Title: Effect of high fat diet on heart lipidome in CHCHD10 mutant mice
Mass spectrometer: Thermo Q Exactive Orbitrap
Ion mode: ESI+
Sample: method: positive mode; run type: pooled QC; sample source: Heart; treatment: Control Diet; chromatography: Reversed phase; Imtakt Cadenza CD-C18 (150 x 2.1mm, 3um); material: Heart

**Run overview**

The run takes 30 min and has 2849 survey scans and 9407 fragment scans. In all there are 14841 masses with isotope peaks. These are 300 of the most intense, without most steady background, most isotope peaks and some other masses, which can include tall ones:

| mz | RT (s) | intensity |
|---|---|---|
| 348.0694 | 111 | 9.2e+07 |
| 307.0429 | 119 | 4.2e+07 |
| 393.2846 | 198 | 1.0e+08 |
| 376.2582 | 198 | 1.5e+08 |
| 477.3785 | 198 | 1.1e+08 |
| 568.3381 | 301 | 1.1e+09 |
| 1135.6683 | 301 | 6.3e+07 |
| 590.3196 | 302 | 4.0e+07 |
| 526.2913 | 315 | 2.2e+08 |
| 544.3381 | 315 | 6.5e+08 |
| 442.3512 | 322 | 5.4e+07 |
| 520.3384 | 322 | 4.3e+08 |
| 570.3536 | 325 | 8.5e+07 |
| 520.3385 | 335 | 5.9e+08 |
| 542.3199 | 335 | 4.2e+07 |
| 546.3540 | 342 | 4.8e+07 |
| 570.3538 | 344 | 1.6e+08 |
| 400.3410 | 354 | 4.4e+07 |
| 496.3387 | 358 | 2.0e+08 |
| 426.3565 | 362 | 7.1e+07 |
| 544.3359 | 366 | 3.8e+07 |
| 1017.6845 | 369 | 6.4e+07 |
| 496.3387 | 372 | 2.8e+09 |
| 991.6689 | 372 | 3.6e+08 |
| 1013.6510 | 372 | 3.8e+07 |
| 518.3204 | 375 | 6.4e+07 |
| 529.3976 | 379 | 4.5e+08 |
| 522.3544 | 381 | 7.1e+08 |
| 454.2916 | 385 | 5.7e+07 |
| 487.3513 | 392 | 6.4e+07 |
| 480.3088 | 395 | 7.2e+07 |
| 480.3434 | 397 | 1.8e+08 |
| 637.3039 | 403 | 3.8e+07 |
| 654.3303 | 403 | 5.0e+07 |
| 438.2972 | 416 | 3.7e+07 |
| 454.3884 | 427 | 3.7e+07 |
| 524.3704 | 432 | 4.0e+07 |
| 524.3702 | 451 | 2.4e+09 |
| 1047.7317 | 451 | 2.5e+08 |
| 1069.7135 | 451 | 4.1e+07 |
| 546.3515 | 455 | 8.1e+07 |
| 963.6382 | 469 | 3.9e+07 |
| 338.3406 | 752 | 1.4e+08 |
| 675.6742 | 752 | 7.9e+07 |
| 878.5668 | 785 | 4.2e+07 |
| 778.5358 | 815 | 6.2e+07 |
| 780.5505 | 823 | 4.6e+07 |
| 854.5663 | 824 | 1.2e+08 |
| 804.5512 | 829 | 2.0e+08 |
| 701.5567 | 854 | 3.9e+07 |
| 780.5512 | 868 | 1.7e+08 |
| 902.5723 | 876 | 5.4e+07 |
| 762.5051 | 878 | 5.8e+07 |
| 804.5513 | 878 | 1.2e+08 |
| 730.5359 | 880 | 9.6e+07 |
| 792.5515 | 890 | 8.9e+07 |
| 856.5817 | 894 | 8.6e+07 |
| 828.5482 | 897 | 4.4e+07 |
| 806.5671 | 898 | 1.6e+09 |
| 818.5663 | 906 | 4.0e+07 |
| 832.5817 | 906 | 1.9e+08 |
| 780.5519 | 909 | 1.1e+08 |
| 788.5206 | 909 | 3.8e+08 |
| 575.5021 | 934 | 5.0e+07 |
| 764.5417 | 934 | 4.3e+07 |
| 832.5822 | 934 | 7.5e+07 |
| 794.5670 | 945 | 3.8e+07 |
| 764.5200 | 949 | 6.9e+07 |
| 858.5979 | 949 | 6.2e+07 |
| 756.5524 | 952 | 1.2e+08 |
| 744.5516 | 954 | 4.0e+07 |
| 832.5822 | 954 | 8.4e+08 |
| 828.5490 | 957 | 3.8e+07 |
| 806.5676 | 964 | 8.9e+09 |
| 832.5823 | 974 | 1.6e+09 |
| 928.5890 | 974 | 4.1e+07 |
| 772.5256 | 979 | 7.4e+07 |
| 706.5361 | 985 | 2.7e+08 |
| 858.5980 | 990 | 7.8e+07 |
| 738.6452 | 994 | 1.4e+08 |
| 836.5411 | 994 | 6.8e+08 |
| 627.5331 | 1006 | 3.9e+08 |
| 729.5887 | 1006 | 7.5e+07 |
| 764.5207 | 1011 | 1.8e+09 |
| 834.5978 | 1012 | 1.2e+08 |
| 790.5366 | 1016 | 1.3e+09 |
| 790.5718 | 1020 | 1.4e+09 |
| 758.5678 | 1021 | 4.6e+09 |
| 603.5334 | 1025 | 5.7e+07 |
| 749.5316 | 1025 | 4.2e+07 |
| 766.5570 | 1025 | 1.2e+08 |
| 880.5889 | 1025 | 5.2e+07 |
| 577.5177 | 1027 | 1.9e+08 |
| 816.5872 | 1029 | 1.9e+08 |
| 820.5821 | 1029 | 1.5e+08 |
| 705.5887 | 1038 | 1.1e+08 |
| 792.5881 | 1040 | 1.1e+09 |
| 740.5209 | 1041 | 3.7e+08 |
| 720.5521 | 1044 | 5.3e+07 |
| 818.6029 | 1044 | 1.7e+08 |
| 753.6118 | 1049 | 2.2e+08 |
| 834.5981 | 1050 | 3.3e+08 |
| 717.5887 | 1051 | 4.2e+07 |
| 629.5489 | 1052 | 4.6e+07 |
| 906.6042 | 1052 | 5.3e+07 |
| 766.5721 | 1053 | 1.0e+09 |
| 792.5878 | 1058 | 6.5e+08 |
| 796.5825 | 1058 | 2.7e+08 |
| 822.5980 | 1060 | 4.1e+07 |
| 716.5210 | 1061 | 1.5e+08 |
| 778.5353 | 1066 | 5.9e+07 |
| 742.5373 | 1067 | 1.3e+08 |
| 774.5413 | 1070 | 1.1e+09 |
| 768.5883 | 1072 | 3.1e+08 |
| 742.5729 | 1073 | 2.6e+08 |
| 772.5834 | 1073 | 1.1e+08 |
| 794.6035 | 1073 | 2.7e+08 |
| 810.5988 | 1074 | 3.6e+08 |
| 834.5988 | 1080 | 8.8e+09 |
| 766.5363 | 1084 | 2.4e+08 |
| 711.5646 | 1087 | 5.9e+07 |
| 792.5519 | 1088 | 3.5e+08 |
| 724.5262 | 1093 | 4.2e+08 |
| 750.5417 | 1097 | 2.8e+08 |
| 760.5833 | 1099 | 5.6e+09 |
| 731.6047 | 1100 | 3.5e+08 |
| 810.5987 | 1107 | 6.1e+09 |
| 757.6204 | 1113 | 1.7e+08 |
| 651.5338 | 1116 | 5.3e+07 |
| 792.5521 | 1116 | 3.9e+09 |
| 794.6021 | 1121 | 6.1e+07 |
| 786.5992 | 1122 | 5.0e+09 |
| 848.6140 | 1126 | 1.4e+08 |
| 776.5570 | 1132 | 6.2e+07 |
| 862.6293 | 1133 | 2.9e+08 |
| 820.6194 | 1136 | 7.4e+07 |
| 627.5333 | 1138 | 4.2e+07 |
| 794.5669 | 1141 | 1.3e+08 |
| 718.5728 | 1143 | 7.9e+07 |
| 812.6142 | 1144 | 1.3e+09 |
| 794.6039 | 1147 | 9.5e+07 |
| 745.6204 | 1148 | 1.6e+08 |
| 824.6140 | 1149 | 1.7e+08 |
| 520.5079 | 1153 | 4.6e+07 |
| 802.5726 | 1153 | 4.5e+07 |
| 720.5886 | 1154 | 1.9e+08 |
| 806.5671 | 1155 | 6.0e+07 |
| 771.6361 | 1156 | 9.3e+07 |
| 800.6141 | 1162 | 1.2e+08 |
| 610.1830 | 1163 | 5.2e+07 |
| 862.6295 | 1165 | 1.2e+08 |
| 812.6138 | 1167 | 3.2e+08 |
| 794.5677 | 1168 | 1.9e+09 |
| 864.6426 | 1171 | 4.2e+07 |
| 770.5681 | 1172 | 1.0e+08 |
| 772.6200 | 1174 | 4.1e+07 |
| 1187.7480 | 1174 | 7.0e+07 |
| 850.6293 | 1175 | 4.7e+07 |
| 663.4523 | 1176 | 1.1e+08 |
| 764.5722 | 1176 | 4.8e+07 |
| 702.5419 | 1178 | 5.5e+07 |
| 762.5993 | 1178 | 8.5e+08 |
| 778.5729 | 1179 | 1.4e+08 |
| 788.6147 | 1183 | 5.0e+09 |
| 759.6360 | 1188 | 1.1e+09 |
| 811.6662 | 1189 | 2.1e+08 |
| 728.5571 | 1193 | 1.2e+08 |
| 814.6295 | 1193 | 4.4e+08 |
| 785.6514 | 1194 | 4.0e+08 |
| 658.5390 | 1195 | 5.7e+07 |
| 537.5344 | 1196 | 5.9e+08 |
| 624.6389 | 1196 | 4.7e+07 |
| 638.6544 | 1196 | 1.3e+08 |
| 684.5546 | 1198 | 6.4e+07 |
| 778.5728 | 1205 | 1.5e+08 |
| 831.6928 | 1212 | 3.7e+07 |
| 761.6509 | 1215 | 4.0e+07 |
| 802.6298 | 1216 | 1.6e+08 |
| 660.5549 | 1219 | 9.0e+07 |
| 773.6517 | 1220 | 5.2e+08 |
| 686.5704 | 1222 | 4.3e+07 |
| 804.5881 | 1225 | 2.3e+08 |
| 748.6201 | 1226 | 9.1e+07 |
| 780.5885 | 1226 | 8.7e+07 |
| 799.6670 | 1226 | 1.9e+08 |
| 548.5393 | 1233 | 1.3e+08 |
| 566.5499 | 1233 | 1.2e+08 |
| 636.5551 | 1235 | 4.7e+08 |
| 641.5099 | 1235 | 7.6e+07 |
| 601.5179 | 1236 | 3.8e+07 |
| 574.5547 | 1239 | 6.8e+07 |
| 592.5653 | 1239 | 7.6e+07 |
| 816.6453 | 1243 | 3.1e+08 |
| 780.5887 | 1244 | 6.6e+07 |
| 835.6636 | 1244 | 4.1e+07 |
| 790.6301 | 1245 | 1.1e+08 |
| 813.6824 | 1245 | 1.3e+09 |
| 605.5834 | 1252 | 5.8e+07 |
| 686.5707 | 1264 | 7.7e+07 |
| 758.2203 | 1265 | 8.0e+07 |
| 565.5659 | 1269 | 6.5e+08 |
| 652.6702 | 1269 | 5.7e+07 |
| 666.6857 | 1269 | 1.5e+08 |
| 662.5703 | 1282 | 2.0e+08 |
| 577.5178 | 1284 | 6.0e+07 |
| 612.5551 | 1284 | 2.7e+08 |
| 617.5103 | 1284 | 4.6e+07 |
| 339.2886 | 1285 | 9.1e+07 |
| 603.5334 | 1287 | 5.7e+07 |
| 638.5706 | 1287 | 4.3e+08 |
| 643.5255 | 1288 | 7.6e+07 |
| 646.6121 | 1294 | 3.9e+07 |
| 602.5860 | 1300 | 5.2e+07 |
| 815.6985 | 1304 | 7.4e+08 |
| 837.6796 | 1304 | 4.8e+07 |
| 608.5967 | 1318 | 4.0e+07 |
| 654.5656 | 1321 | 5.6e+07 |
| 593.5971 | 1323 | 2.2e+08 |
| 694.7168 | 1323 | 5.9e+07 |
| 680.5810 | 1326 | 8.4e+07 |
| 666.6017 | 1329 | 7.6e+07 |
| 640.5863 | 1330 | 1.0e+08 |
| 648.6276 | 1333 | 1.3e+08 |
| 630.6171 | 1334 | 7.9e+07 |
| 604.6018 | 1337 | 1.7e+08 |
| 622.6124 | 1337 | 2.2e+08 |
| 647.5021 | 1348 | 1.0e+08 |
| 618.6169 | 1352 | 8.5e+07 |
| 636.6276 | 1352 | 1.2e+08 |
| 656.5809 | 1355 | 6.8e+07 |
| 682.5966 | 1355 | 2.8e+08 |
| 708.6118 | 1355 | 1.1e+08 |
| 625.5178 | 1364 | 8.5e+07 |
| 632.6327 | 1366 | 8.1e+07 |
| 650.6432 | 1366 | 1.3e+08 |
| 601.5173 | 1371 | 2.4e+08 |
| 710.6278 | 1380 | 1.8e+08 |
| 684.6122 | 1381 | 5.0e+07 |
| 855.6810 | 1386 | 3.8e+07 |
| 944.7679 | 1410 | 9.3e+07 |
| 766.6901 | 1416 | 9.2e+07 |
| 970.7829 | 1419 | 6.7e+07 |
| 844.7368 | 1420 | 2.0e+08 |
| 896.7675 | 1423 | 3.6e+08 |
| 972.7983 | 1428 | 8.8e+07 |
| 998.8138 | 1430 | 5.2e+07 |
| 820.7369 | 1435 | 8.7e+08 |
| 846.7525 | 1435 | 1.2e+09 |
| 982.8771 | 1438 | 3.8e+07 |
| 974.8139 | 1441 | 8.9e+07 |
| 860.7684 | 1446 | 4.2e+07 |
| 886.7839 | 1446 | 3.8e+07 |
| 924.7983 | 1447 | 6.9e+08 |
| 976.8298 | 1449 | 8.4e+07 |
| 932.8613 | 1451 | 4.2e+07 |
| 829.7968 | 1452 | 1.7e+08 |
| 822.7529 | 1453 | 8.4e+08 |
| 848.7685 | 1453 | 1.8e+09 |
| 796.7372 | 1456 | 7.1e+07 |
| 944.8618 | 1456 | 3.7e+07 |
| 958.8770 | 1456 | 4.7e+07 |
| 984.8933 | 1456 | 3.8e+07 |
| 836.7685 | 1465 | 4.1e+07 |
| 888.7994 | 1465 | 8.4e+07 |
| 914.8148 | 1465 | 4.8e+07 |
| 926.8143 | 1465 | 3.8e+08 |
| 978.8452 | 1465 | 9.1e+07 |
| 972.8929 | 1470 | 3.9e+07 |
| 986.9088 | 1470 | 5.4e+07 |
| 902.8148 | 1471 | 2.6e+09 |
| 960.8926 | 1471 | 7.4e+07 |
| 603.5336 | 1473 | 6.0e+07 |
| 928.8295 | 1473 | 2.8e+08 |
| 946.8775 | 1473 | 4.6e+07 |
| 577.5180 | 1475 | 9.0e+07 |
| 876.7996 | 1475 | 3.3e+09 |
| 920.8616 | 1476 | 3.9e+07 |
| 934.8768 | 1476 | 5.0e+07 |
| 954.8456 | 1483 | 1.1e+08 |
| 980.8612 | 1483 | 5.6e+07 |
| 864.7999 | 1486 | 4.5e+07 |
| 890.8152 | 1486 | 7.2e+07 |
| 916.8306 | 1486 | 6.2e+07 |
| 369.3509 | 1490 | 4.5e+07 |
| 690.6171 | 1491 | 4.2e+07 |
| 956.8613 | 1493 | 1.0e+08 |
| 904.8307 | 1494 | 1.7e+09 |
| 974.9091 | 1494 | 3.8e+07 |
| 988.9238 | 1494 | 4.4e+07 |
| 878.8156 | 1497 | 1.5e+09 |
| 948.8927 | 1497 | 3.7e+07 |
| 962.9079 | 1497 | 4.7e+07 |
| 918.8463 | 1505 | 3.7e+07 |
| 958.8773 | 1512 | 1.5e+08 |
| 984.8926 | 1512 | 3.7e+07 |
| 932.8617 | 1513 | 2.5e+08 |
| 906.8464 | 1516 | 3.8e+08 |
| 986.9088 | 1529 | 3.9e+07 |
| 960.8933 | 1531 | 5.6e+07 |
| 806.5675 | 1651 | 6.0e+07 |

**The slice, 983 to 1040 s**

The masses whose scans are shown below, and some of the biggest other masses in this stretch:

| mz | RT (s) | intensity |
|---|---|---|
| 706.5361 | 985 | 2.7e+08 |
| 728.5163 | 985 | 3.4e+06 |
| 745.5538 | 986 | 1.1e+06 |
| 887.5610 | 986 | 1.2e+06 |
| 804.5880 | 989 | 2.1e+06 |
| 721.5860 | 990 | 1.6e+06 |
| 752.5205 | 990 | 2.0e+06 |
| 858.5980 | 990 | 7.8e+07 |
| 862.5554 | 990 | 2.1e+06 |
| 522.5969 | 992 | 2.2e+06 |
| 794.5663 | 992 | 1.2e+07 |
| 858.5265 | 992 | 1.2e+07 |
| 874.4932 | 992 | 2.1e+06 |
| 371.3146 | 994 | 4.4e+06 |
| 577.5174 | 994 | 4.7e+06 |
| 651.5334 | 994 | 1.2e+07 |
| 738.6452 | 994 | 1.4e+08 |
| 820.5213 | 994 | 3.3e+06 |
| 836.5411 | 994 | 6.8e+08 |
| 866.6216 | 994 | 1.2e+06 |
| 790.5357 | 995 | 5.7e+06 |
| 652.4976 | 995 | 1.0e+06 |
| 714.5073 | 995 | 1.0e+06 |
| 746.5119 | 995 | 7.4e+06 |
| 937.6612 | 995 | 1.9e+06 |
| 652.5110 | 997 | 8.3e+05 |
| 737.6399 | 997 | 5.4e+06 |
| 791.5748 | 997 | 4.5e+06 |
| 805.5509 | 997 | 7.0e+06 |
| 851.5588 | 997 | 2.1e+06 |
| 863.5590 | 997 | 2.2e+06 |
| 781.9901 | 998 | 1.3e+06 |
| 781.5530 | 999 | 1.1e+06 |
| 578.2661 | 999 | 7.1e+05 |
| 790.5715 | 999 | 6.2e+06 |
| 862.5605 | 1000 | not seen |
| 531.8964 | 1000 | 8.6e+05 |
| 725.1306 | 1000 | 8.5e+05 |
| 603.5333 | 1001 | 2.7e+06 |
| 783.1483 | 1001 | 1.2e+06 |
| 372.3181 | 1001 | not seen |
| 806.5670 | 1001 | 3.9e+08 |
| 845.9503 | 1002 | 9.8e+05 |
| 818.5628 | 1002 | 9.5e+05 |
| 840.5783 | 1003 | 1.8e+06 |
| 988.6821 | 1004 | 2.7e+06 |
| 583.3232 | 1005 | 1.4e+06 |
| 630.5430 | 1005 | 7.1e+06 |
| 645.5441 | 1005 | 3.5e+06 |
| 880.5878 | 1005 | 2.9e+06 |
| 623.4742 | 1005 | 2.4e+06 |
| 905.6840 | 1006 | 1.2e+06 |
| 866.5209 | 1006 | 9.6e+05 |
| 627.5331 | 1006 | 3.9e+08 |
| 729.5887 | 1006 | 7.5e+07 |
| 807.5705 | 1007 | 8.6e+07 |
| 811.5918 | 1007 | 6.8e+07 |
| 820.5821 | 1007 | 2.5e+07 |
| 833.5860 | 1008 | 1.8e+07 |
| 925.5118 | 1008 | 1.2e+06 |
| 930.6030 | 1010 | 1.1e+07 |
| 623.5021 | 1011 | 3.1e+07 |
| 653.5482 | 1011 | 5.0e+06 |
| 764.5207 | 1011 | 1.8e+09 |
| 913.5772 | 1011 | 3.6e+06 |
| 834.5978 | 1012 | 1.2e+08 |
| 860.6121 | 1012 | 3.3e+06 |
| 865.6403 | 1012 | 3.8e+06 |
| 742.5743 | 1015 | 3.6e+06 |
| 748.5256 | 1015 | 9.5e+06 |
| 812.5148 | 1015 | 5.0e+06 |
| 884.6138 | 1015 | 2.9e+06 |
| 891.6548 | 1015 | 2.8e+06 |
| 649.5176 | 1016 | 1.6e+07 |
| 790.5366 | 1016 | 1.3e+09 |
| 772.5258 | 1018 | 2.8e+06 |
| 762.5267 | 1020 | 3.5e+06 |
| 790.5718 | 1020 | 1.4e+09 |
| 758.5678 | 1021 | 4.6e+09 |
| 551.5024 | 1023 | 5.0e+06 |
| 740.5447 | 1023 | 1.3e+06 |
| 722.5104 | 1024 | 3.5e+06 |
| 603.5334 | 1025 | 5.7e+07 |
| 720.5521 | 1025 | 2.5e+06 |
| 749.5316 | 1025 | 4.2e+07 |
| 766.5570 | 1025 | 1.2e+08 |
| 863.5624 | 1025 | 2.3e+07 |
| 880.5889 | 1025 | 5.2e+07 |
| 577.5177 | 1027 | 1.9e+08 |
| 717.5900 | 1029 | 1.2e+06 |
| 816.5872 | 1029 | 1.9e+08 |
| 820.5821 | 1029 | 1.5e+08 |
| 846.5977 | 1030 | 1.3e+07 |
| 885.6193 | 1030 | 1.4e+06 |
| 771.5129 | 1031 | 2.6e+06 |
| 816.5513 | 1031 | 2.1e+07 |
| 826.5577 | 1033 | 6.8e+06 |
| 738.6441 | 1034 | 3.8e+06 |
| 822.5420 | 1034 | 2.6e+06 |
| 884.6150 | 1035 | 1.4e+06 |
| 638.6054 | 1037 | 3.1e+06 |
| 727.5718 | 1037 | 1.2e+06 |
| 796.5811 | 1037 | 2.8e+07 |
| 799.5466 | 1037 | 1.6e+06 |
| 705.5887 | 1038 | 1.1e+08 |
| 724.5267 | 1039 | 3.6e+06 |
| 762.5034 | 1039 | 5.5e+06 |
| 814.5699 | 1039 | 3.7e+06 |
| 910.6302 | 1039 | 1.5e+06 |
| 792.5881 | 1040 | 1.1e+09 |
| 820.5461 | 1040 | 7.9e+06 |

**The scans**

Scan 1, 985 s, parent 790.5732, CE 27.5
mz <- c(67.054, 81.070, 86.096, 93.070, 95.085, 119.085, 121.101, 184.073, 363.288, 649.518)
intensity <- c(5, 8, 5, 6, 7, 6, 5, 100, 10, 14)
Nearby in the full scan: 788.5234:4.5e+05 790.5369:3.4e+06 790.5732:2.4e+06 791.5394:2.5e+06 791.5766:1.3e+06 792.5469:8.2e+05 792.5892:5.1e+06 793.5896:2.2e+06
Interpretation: Probably PC O-38:7, C46H80NO7P, as [M+H]+. The spectrum may be mixed.
Assigned peaks:
- 363.288: C23H39O3+
- 121.101: C9H13+
- 119.085: C9H11+
- 95.085: C7H11+
- 93.070: C7H9+
- 86.096: C5H12N+
- 81.070: C6H9+
- 67.054: C5H7+

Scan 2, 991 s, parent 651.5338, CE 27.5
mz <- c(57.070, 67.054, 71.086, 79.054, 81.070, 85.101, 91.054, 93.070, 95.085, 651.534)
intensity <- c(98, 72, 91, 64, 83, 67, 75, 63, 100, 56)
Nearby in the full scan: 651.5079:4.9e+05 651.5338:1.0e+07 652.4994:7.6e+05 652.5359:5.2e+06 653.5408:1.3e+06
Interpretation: Tentative composition C43H71O4+.
Assigned peaks:
- 651.534: precursor
- 95.085: C7H11+
- 93.070: C7H9+
- 91.054: C7H7+
- 85.101: C6H13+
- 81.070: C6H9+
- 79.054: C6H7+
- 71.086: C5H11+
- 67.054: C5H7+
- 57.070: C4H9+

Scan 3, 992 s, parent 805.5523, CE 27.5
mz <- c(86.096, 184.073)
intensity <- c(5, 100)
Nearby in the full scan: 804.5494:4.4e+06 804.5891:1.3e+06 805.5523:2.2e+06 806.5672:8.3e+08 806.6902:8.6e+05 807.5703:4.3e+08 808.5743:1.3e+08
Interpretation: Probably PC 38:7, C46H78NO8P, as [M+H]+. What was isolated is the M+1 isotope of that ion.

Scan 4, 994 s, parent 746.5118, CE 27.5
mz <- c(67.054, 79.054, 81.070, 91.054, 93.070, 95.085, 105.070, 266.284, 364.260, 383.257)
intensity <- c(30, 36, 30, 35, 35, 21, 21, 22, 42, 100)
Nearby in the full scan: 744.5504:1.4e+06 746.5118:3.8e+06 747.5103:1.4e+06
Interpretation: Tentative composition C43H73NO7P+.
Assigned peaks:
- 383.257: C25H35O3+
- 364.260: C18H39NO4P+
- 266.284: C18H36N+
- 105.070: C8H9+
- 95.085: C7H11+
- 93.070: C7H9+
- 91.054: C7H7+
- 81.070: C6H9+
- 79.054: C6H7+
- 67.054: C5H7+

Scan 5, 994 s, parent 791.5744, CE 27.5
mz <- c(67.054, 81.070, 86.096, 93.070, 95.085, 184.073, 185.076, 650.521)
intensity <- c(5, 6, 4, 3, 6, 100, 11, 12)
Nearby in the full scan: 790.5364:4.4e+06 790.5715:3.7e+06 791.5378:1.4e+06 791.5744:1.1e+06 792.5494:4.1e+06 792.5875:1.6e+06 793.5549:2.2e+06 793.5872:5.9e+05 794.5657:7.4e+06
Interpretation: Tentative composition C46H81NO7P+. What was isolated is the M+1 isotope of that ion. The spectrum may be mixed.

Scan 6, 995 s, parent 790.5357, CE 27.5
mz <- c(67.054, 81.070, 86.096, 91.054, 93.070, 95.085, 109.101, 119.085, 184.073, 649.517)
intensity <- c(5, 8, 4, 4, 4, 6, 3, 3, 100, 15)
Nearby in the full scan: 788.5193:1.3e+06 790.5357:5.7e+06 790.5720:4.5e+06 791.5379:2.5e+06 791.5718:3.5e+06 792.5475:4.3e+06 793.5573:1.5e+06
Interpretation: Composition C45H77NO8P+; not identified further. Class: Glycerophospholipids.
Assigned peaks:
- 649.517: C43H69O4+ (C2H8NO4P lost)
- 95.085: C7H11+
- 93.070: C7H9+
- 86.096: C5H12N+
- 81.070: C6H9+
- 67.054: C5H7+

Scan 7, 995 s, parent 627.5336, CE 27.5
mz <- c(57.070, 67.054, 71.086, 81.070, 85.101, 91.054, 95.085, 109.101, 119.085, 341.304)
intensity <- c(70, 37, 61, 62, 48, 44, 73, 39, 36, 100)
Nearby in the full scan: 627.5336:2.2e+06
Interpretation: Tentative composition C41H71O4+.
Assigned peaks:
- 341.304: C21H41O3+
- 119.085: C9H11+
- 109.101: C8H13+
- 95.085: C7H11+
- 91.054: C7H7+
- 85.101: C6H13+
- 81.070: C6H9+
- 71.086: C5H11+
- 67.054: C5H7+
- 57.070: C4H9+

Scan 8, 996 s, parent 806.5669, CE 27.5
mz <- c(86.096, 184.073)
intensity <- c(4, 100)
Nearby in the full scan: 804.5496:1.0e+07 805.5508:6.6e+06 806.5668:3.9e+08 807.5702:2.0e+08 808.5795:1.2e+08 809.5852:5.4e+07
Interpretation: [M+H]+ of PC 38:6, C46H80NO8P.

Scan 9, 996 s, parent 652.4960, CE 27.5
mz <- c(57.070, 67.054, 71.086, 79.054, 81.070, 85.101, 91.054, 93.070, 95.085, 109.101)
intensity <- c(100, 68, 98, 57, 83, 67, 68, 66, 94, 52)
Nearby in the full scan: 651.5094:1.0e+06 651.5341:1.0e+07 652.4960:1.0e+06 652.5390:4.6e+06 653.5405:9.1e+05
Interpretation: By mass alone: 109.101 C8H13+, 95.085 C7H11+, 93.070 C7H9+, 91.054 C7H7+, 85.101 C6H13+, 81.070 C6H9+, 79.054 C6H7+, 71.086 C5H11+, 67.054 C5H7+, 57.070 C4H9+. Commonly read as 91.054 (benzyl or tropylium), though other structures fit. Ranked ion formulas (unconfirmed): C38H70NO5S+ 0.10. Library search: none. The spectrum may be mixed.

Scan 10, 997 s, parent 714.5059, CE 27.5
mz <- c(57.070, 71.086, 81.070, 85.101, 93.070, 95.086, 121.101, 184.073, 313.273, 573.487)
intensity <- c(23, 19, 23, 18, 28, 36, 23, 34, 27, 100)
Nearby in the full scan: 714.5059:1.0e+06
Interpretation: Composition C39H73NO8P+; not identified further. Class: Glycerophospholipids.
Assigned peaks:
- 573.487: C37H65O4+ (C2H8NO4P lost)
- 313.273: C19H37O3+
- 121.101: C9H13+
- 95.086: C7H11+
- 93.070: C7H9+
- 85.101: C6H13+
- 81.070: C6H9+
- 71.086: C5H11+
- 57.070: C4H9+

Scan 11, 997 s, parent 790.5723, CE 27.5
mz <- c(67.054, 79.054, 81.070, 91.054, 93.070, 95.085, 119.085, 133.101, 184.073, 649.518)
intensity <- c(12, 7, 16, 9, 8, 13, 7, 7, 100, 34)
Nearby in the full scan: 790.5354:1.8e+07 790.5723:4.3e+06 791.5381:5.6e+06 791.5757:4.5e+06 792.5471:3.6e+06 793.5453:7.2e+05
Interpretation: Tentative composition C46H81NO7P+. Class: Glycerophospholipids. The spectrum may be mixed.
Assigned peaks:
- 133.101: C10H13+
- 119.085: C9H11+
- 95.085: C7H11+
- 93.070: C7H9+
- 91.054: C7H7+
- 81.070: C6H9+
- 79.054: C6H7+
- 67.054: C5H7+

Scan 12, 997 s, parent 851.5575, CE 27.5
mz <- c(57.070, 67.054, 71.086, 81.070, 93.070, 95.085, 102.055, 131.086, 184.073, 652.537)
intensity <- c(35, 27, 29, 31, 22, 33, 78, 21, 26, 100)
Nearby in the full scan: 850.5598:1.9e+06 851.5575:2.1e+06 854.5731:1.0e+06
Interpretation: Tentative composition C47H81NO10P+. What was isolated is the M+1 isotope of that ion.

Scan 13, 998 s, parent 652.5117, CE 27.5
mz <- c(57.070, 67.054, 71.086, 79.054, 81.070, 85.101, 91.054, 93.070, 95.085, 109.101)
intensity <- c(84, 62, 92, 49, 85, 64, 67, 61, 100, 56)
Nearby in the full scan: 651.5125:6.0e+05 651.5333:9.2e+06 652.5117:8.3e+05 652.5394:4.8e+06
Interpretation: By mass alone: 109.101 C8H13+, 95.085 C7H11+, 93.070 C7H9+, 91.054 C7H7+, 85.101 C6H13+, 81.070 C6H9+, 79.054 C6H7+, 71.086 C5H11+, 67.054 C5H7+, 57.070 C4H9+. Commonly read as 91.054 (benzyl or tropylium), though other structures fit. Ranked ion formulas (unconfirmed): C38H70NO7+ 0.44. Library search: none. The spectrum may be mixed.

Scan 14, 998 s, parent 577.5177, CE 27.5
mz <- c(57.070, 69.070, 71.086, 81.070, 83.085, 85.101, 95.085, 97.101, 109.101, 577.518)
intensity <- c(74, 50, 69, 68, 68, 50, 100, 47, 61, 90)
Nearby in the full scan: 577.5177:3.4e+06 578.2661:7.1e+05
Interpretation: Tentative composition C37H69O4+.
Assigned peaks:
- 577.518: precursor
- 109.101: C8H13+
- 97.101: C7H13+
- 95.085: C7H11+
- 85.101: C6H13+
- 83.085: C6H11+
- 81.070: C6H9+
- 71.086: C5H11+
- 69.070: C5H9+
- 57.070: C4H9+

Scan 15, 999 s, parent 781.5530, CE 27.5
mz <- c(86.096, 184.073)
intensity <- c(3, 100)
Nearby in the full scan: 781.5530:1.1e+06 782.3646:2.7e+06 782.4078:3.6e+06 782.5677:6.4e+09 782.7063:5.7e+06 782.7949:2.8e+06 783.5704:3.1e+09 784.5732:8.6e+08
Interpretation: [M+H]+ of PC 36:5, C44H78NO8P. What was isolated is the M+1 isotope of that ion. The spectrum may be mixed.

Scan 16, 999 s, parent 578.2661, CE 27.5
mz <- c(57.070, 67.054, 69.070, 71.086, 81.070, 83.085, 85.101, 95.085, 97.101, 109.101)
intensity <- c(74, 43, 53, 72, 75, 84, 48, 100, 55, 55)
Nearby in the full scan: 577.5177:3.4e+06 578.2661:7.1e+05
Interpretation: By mass alone: 109.101 C8H13+, 97.101 C7H13+, 95.085 C7H11+, 85.101 C6H13+, 83.085 C6H11+, 81.070 C6H9+, 71.086 C5H11+, 69.070 C5H9+, 67.054 C5H7+, 57.070 C4H9+. No formula scored well. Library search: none. The spectrum may be mixed.

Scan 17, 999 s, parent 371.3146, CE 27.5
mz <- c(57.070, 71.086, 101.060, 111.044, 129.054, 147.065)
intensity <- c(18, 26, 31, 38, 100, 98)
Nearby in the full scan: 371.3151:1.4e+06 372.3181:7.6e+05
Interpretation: Di(2-ethylhexyl) adipate, C22H42O4, [M+H]+, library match (level 2). SMILES CCCCC(CC)COC(=O)CCCCC(=O)OCC(CC)CCCC.
Assigned peaks:
- 147.065: C6H11O4+
- 129.054: C6H9O3+
- 111.044: C6H7O2+
- 101.060: C5H9O2+
- 71.086: C5H11+
- 57.070: C4H9+ (piece *CCCC)

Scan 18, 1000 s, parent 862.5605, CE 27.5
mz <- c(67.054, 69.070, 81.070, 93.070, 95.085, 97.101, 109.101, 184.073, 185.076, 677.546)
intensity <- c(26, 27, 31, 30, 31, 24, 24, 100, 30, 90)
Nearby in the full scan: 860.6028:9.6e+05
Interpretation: Fragments are those of a phosphatidylserine. Mass fits PS 42:7, C48H80NO10P, as [M+H]+.
Assigned peaks:
- 109.101: C8H13+
- 97.101: C7H13+
- 95.085: C7H11+
- 93.070: C7H9+
- 81.070: C6H9+
- 69.070: C5H9+
- 67.054: C5H7+

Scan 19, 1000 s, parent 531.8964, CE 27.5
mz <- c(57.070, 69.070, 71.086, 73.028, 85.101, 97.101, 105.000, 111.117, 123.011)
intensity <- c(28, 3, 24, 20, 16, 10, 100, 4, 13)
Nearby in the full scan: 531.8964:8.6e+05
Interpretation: By mass alone: 97.101 C7H13+, 85.101 C6H13+, 73.028 C3H5O2+, 71.086 C5H11+, 57.070 C4H9+. No formula scored well. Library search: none.

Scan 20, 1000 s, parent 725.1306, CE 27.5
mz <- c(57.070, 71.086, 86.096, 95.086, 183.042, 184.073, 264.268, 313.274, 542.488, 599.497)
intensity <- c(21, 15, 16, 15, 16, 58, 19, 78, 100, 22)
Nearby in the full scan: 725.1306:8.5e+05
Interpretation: By mass alone: 95.086 C7H11+, 86.096 C5H12N+, 71.086 C5H11+, 57.070 C4H9+. No formula scored well. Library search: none.

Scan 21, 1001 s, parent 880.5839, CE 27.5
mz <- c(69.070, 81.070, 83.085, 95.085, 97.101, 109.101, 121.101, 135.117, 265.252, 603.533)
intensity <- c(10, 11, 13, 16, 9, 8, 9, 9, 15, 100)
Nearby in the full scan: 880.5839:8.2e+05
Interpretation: Likely formula C45H83O13P ([M+NH4]+, ion C45H87NO13P+). Class: Glycerophospholipids.
Assigned peaks:
- 603.533: C39H71O4+
- 265.252: C18H33O+
- 135.117: C10H15+
- 121.101: C9H13+
- 109.101: C8H13+
- 97.101: C7H13+
- 95.085: C7H11+
- 83.085: C6H11+
- 81.070: C6H9+
- 69.070: C5H9+

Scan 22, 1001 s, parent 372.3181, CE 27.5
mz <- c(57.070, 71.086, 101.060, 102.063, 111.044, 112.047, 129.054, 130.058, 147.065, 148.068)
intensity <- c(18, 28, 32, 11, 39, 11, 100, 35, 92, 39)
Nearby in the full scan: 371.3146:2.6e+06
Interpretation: Likely Di(2-ethylhexyl) adipate, CCCCC(CC)COC(=O)CCCCC(=O)OCC(CC)CCCC (C22H42O4, [M+H]+). Class: Fatty Acyls. What was isolated is the M+1 isotope of that ion.

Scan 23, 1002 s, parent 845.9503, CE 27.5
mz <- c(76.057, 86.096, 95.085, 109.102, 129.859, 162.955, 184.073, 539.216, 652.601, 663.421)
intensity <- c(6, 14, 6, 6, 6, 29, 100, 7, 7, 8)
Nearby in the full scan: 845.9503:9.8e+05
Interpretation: By mass alone: 95.085 C7H11+, 86.096 C5H12N+. No formula scored well. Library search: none.

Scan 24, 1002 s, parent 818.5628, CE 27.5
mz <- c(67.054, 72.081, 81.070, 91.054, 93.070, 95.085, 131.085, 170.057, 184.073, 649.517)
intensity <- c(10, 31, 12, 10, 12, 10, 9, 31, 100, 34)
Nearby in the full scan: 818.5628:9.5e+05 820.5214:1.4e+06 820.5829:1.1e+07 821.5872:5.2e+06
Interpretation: Tentative composition C45H82NNaO8P+. This ion alone may not settle the call.
Assigned peaks:
- 131.085: C10H11+
- 95.085: C7H11+
- 93.070: C7H9+
- 91.054: C7H7+
- 81.070: C6H9+
- 72.081: C4H10N+
- 67.054: C5H7+

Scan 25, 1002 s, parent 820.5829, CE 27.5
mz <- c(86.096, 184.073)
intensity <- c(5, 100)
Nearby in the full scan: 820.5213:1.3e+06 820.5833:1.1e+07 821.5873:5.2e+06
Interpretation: Likely formula C47H82NO8P ([M+H]+, ion C47H83NO8P+). Class: Glycerophospholipids.
Assigned peaks:
- 86.096: C5H12N+

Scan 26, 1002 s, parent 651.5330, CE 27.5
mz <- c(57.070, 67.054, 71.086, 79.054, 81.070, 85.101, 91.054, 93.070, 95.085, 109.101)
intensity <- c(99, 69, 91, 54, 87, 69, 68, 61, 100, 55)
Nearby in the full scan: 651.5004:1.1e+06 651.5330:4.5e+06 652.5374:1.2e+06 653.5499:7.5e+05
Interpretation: Tentative composition C43H71O4+.
Assigned peaks:
- 109.101: C8H13+
- 95.085: C7H11+
- 93.070: C7H9+
- 91.054: C7H7+
- 85.101: C6H13+
- 81.070: C6H9+
- 79.054: C6H7+
- 71.086: C5H11+
- 67.054: C5H7+
- 57.070: C4H9+

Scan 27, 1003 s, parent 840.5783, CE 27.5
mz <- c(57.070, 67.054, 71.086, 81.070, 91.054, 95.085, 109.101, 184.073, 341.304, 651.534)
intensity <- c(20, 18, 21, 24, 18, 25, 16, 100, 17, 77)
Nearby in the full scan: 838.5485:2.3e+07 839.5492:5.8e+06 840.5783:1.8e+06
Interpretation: By mass alone: 109.101 C8H13+, 95.085 C7H11+, 91.054 C7H7+, 81.070 C6H9+, 71.086 C5H11+, 67.054 C5H7+, 57.070 C4H9+. Commonly read as 91.054 (benzyl or tropylium), though other structures fit. No formula scored well. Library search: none.

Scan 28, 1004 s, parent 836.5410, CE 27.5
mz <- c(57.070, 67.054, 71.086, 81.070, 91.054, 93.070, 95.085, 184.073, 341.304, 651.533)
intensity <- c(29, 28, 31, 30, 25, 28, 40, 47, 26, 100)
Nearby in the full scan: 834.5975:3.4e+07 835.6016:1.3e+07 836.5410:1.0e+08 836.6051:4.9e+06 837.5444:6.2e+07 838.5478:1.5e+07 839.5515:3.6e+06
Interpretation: Level 3: PS 40:6 | C46H78NO10P | [M+H]+.
Assigned peaks:
- 341.304: C21H41O3+
- 95.085: C7H11+
- 93.070: C7H9+
- 91.054: C7H7+
- 81.070: C6H9+
- 71.086: C5H11+
- 67.054: C5H7+
- 57.070: C4H9+

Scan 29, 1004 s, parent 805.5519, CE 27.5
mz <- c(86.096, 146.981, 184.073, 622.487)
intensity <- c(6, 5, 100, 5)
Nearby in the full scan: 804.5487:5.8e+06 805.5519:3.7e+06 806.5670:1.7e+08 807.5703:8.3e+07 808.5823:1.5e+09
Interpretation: Tentative composition C44H80NNaO8P+. What was isolated is the M+1 isotope of that ion.

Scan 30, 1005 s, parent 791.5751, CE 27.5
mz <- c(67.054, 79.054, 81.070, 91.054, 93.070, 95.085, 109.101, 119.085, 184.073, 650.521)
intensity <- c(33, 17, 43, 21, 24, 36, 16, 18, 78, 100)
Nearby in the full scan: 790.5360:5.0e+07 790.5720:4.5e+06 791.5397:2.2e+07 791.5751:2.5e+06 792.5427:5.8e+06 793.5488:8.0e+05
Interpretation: By mass alone: 119.085 C9H11+, 109.101 C8H13+, 95.085 C7H11+, 93.070 C7H9+, 91.054 C7H7+, 81.070 C6H9+, 79.054 C6H7+, 67.054 C5H7+. Commonly read as 91.054 (benzyl or tropylium), though other structures fit. No formula scored well. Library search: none. The spectrum may be mixed.

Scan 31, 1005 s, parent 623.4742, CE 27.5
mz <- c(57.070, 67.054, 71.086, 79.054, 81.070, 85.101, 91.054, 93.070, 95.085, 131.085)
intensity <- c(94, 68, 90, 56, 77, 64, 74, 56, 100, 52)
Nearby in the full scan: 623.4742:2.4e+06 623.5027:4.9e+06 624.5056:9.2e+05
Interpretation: By mass alone: 131.085 C10H11+, 95.085 C7H11+, 93.070 C7H9+, 91.054 C7H7+, 85.101 C6H13+, 81.070 C6H9+, 79.054 C6H7+, 71.086 C5H11+, 67.054 C5H7+, 57.070 C4H9+. Commonly read as 91.054 (benzyl or tropylium), though other structures fit. No formula scored well. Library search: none. The spectrum may be mixed.

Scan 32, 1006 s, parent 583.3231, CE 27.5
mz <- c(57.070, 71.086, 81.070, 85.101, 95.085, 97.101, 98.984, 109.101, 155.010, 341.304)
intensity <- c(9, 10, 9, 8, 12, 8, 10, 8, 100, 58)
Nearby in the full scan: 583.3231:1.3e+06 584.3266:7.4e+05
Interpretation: Probably LPI 18:0, C27H53O12P, as [M+H-H2O]+.
Assigned peaks:
- 341.304: C21H41O3+
- 155.010: C3H8O5P+
- 109.101: C8H13+
- 98.984: H4O4P+
- 97.101: C7H13+
- 95.085: C7H11+
- 85.101: C6H13+
- 81.070: C6H9+
- 71.086: C5H11+
- 57.070: C4H9+

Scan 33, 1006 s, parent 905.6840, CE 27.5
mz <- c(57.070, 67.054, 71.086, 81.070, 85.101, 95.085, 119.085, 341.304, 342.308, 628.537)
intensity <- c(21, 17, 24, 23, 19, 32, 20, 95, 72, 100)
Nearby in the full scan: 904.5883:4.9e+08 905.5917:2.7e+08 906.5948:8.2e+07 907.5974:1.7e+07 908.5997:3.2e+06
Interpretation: By mass alone: 119.085 C9H11+, 95.085 C7H11+, 85.101 C6H13+, 81.070 C6H9+, 71.086 C5H11+, 67.054 C5H7+, 57.070 C4H9+. No formula scored well. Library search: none. The spectrum may be mixed.

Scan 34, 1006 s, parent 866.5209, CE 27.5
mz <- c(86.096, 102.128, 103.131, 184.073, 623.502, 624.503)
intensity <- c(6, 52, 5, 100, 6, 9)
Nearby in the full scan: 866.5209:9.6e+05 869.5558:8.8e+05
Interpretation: By mass alone: 102.128 C6H16N+, 86.096 C5H12N+. No formula scored well. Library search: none.

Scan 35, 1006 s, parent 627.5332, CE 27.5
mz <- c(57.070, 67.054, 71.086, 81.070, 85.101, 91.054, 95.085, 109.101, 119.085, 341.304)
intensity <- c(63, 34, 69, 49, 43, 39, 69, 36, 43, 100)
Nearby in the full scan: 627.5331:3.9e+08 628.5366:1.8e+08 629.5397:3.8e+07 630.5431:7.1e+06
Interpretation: Tentative composition C41H71O4+.
Assigned peaks:
- 341.304: C21H41O3+
- 119.085: C9H11+
- 109.101: C8H13+
- 95.085: C7H11+
- 91.054: C7H7+
- 85.101: C6H13+
- 81.070: C6H9+
- 71.086: C5H11+
- 67.054: C5H7+
- 57.070: C4H9+

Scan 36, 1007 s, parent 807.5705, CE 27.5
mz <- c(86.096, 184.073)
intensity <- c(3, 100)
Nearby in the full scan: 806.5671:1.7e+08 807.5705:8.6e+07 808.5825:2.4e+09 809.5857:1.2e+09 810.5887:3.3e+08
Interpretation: Probably PC 38:6, C46H80NO8P, as [M+H]+. What was isolated is the M+1 isotope of that ion.

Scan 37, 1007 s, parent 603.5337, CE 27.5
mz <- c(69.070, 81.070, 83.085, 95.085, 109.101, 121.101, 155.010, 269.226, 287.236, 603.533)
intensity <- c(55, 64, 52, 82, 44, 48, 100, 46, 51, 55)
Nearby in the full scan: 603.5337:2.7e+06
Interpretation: Composition C39H71O4+; not identified further. Class: Glycerolipids.
Assigned peaks:
- 603.533: precursor
- 287.236: C20H31O+
- 269.226: C20H29+
- 121.101: C9H13+
- 109.101: C8H13+
- 95.085: C7H11+
- 83.085: C6H11+
- 81.070: C6H9+
- 69.070: C5H9+

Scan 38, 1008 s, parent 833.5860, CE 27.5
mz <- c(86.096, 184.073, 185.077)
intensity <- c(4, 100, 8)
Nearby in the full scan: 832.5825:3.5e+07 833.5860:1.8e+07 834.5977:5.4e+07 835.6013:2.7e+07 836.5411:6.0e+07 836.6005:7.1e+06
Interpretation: [M+H]+ of PC 40:7, C48H82NO8P. What was isolated is the M+1 isotope of that ion.

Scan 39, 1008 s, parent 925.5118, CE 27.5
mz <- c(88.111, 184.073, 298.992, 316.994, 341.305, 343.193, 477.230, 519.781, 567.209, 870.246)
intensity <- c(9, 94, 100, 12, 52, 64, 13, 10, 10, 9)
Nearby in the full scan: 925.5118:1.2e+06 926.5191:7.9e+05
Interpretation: By mass alone: 88.111 C5H14N+. No formula scored well. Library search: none.

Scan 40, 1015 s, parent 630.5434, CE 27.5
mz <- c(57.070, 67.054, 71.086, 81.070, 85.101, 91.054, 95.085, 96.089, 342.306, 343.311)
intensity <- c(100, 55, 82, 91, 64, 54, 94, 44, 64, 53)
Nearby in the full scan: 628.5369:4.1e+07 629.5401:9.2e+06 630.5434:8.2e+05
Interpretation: By mass alone: 95.085 C7H11+, 91.054 C7H7+, 85.101 C6H13+, 81.070 C6H9+, 71.086 C5H11+, 67.054 C5H7+, 57.070 C4H9+. Commonly read as 91.054 (benzyl or tropylium), though other structures fit. Ranked ion formulas (unconfirmed): C40H72NO4+ 0.39. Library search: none.

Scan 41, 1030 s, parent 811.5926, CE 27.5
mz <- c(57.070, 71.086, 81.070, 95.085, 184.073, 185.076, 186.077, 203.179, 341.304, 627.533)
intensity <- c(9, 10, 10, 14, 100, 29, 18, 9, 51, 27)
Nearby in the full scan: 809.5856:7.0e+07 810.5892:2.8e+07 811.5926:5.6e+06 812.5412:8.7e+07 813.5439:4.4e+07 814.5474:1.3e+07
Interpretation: By mass alone: 95.085 C7H11+, 81.070 C6H9+, 71.086 C5H11+, 57.070 C4H9+. No formula scored well. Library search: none.

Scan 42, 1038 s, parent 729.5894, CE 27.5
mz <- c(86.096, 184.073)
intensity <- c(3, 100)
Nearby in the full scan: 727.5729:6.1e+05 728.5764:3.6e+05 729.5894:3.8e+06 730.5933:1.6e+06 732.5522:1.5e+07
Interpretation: [M+H]+ of SM 36:2;O2, C41H81N2O6P.

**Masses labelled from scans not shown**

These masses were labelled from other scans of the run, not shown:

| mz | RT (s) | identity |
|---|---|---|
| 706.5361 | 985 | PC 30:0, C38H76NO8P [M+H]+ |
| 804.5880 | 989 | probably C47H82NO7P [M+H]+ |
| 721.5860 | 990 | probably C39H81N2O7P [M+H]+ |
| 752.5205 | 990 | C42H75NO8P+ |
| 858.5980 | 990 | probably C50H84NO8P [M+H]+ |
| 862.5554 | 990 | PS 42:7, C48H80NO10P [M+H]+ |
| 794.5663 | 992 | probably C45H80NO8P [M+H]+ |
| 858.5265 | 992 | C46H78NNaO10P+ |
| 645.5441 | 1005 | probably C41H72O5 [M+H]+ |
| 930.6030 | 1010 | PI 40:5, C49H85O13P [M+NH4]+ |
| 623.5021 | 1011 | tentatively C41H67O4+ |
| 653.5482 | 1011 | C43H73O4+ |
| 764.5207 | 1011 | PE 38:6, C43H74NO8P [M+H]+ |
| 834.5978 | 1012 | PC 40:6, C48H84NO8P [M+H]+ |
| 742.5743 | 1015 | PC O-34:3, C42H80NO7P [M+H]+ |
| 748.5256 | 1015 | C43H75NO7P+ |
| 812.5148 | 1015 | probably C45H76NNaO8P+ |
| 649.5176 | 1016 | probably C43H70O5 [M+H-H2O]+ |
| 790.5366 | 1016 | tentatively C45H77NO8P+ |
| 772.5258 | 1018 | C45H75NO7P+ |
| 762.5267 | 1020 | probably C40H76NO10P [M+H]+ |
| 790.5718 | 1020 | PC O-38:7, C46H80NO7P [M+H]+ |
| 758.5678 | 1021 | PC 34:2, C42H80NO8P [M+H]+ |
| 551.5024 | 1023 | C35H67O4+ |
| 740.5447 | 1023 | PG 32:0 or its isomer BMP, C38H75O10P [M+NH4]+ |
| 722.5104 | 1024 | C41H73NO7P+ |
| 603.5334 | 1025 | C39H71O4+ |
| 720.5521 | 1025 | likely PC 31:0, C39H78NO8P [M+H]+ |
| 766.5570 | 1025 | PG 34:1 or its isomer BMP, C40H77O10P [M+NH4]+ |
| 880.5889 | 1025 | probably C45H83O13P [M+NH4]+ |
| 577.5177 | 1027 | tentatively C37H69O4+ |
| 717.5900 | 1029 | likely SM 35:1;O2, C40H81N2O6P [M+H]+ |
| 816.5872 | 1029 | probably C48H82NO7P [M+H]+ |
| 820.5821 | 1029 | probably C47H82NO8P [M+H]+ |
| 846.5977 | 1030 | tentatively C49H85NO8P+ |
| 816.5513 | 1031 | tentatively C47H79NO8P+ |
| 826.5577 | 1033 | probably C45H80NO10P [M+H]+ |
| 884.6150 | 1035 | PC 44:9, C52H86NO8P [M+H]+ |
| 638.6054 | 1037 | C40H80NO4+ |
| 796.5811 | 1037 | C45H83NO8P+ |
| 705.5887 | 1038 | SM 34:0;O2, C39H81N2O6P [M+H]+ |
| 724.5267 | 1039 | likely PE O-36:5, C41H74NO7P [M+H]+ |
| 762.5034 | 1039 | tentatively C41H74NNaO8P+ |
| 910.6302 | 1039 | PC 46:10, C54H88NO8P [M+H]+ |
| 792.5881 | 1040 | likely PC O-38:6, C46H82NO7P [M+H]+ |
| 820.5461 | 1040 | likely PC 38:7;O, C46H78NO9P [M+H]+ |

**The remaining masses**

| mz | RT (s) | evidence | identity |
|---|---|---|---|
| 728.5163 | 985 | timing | probably [M+Na]+ of the molecule that gives 706.5361 (PC 30:0) |
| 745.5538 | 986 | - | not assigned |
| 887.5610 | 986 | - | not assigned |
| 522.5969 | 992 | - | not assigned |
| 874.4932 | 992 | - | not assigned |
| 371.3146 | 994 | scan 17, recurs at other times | putatively Di(2-ethylhexyl) adipate, C22H42O4 [M+H]+, usually a lab contaminant (perhaps background, or a peak's tail) |
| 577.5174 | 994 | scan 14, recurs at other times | tentatively C37H69O4+ (perhaps background, or a peak's tail) |
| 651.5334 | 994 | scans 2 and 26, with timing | C43H71O4+, probably an in-source fragment of the molecule that gives 836.5411 (PS 40:6) |
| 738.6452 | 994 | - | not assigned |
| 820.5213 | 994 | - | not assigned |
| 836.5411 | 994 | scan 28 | PS 40:6, C46H78NO10P [M+H]+ |
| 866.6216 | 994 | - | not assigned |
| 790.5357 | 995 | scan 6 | C45H77NO8P+ |
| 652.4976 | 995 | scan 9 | not assigned |
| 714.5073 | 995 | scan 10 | C39H73NO8P+ |
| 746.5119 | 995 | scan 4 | tentatively C43H73NO7P+ |
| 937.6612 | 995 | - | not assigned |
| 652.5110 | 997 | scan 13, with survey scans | probably an isotope peak of 651.5099 |
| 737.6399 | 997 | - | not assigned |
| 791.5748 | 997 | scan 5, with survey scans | probably an isotope peak of 790.5715 |
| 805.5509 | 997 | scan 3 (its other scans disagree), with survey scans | probably an isotope peak of 804.5497 |
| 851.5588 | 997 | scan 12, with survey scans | probably an isotope peak of 850.5584 |
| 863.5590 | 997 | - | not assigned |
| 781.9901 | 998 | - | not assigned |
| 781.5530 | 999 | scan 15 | perhaps an isotope peak of C44H79NO8P+ |
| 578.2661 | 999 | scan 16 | not assigned |
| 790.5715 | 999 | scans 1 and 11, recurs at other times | likely PC O-38:7, C46H80NO7P [M+H]+ (the spectrum may be mixed) (perhaps background, or a peak's tail) |
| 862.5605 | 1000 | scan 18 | PS 42:7, C48H80NO10P [M+H]+ (not in the survey scan, so doubtful) |
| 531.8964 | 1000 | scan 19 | not assigned |
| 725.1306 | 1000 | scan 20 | not assigned |
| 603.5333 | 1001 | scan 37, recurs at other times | C39H71O4+ (perhaps background, or a peak's tail) |
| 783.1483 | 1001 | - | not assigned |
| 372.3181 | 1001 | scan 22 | perhaps an isotope peak of C22H43O4+ (not in the survey scan, so doubtful) |
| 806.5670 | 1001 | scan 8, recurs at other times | PC 38:6, C46H80NO8P [M+H]+ (perhaps background, or a peak's tail) |
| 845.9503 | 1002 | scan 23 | not assigned |
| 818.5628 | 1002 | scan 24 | tentatively C45H82NNaO8P+ |
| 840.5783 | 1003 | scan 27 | not assigned |
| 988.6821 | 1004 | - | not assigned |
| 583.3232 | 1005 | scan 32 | likely LPI 18:0, C27H53O12P [M+H-H2O]+ |
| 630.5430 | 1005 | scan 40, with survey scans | probably an isotope peak of 627.5331 |
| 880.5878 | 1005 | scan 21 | probably C45H83O13P [M+NH4]+ |
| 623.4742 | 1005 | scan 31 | not assigned |
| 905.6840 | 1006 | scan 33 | not assigned |
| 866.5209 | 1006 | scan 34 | not assigned |
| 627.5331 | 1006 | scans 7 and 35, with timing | probably [M+H-H2O]+ of the molecule that gives 645.5441 (C41H72O5) |
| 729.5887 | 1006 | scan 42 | SM 36:2;O2, C41H81N2O6P [M+H]+ |
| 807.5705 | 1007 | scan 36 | perhaps an isotope peak of C46H81NO8P+ |
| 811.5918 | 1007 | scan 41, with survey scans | probably an isotope peak of 808.5825 |
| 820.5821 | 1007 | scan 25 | probably C47H82NO8P [M+H]+ |
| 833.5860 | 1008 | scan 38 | perhaps an isotope peak of C48H83NO8P+ |
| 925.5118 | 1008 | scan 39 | not assigned |
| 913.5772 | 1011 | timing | probably [M+H]+ of the molecule that gives 930.6030 (PI 40:5) |
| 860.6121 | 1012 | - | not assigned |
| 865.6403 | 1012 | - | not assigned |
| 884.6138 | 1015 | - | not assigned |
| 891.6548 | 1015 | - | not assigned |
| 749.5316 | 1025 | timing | probably [M+H]+ of the molecule that gives 766.5570 (PG 34:1 or its isomer BMP) |
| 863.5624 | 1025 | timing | probably [M+H]+ of the molecule that gives 880.5889 (C45H83O13P) |
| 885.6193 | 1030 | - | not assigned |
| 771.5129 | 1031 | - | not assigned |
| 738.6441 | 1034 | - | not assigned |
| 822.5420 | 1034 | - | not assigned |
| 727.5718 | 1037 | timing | probably [M+Na]+ of the molecule that gives 705.5887 (SM 34:0;O2) |
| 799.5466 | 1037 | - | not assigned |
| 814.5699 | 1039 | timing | probably [M+Na]+ of the molecule that gives 792.5881 (likely PC O-38:6) |

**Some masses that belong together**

- At 985 s, 2 masses probably come from one molecule, PC 30:0 (C38H76NO8P): 706.5361 [M+H]+ and 728.5163 [M+Na]+.
- At 994 s, 2 masses probably come from one molecule, PS 40:6 (C46H78NO10P): 836.5411 [M+H]+ and 651.5334 fragment.
- At 1005 s, 2 masses probably come from one molecule, C41H72O5: 645.5441 [M+H]+ and 627.5331 [M+H-H2O]+.
- At 1010 s, 2 masses probably come from one molecule, PI 40:5 (C49H85O13P): 930.6030 [M+NH4]+ and 913.5772 [M+H]+.
- At 1025 s, 2 masses probably come from one molecule, PG 34:1 or its isomer BMP (C40H77O10P): 766.5570 [M+NH4]+ and 749.5316 [M+H]+.
- At 1025 s, 2 masses probably come from one molecule, C45H83O13P: 880.5889 [M+NH4]+ and 863.5624 [M+H]+.
- At 1038 s, 2 masses probably come from one molecule, SM 34:0;O2 (C39H81N2O6P): 705.5887 [M+H]+ and 727.5718 [M+Na]+.
- At 1040 s, 2 masses probably come from one molecule, likely PC O-38:6 (C46H82NO7P): 792.5881 [M+H]+ and 814.5699 [M+Na]+.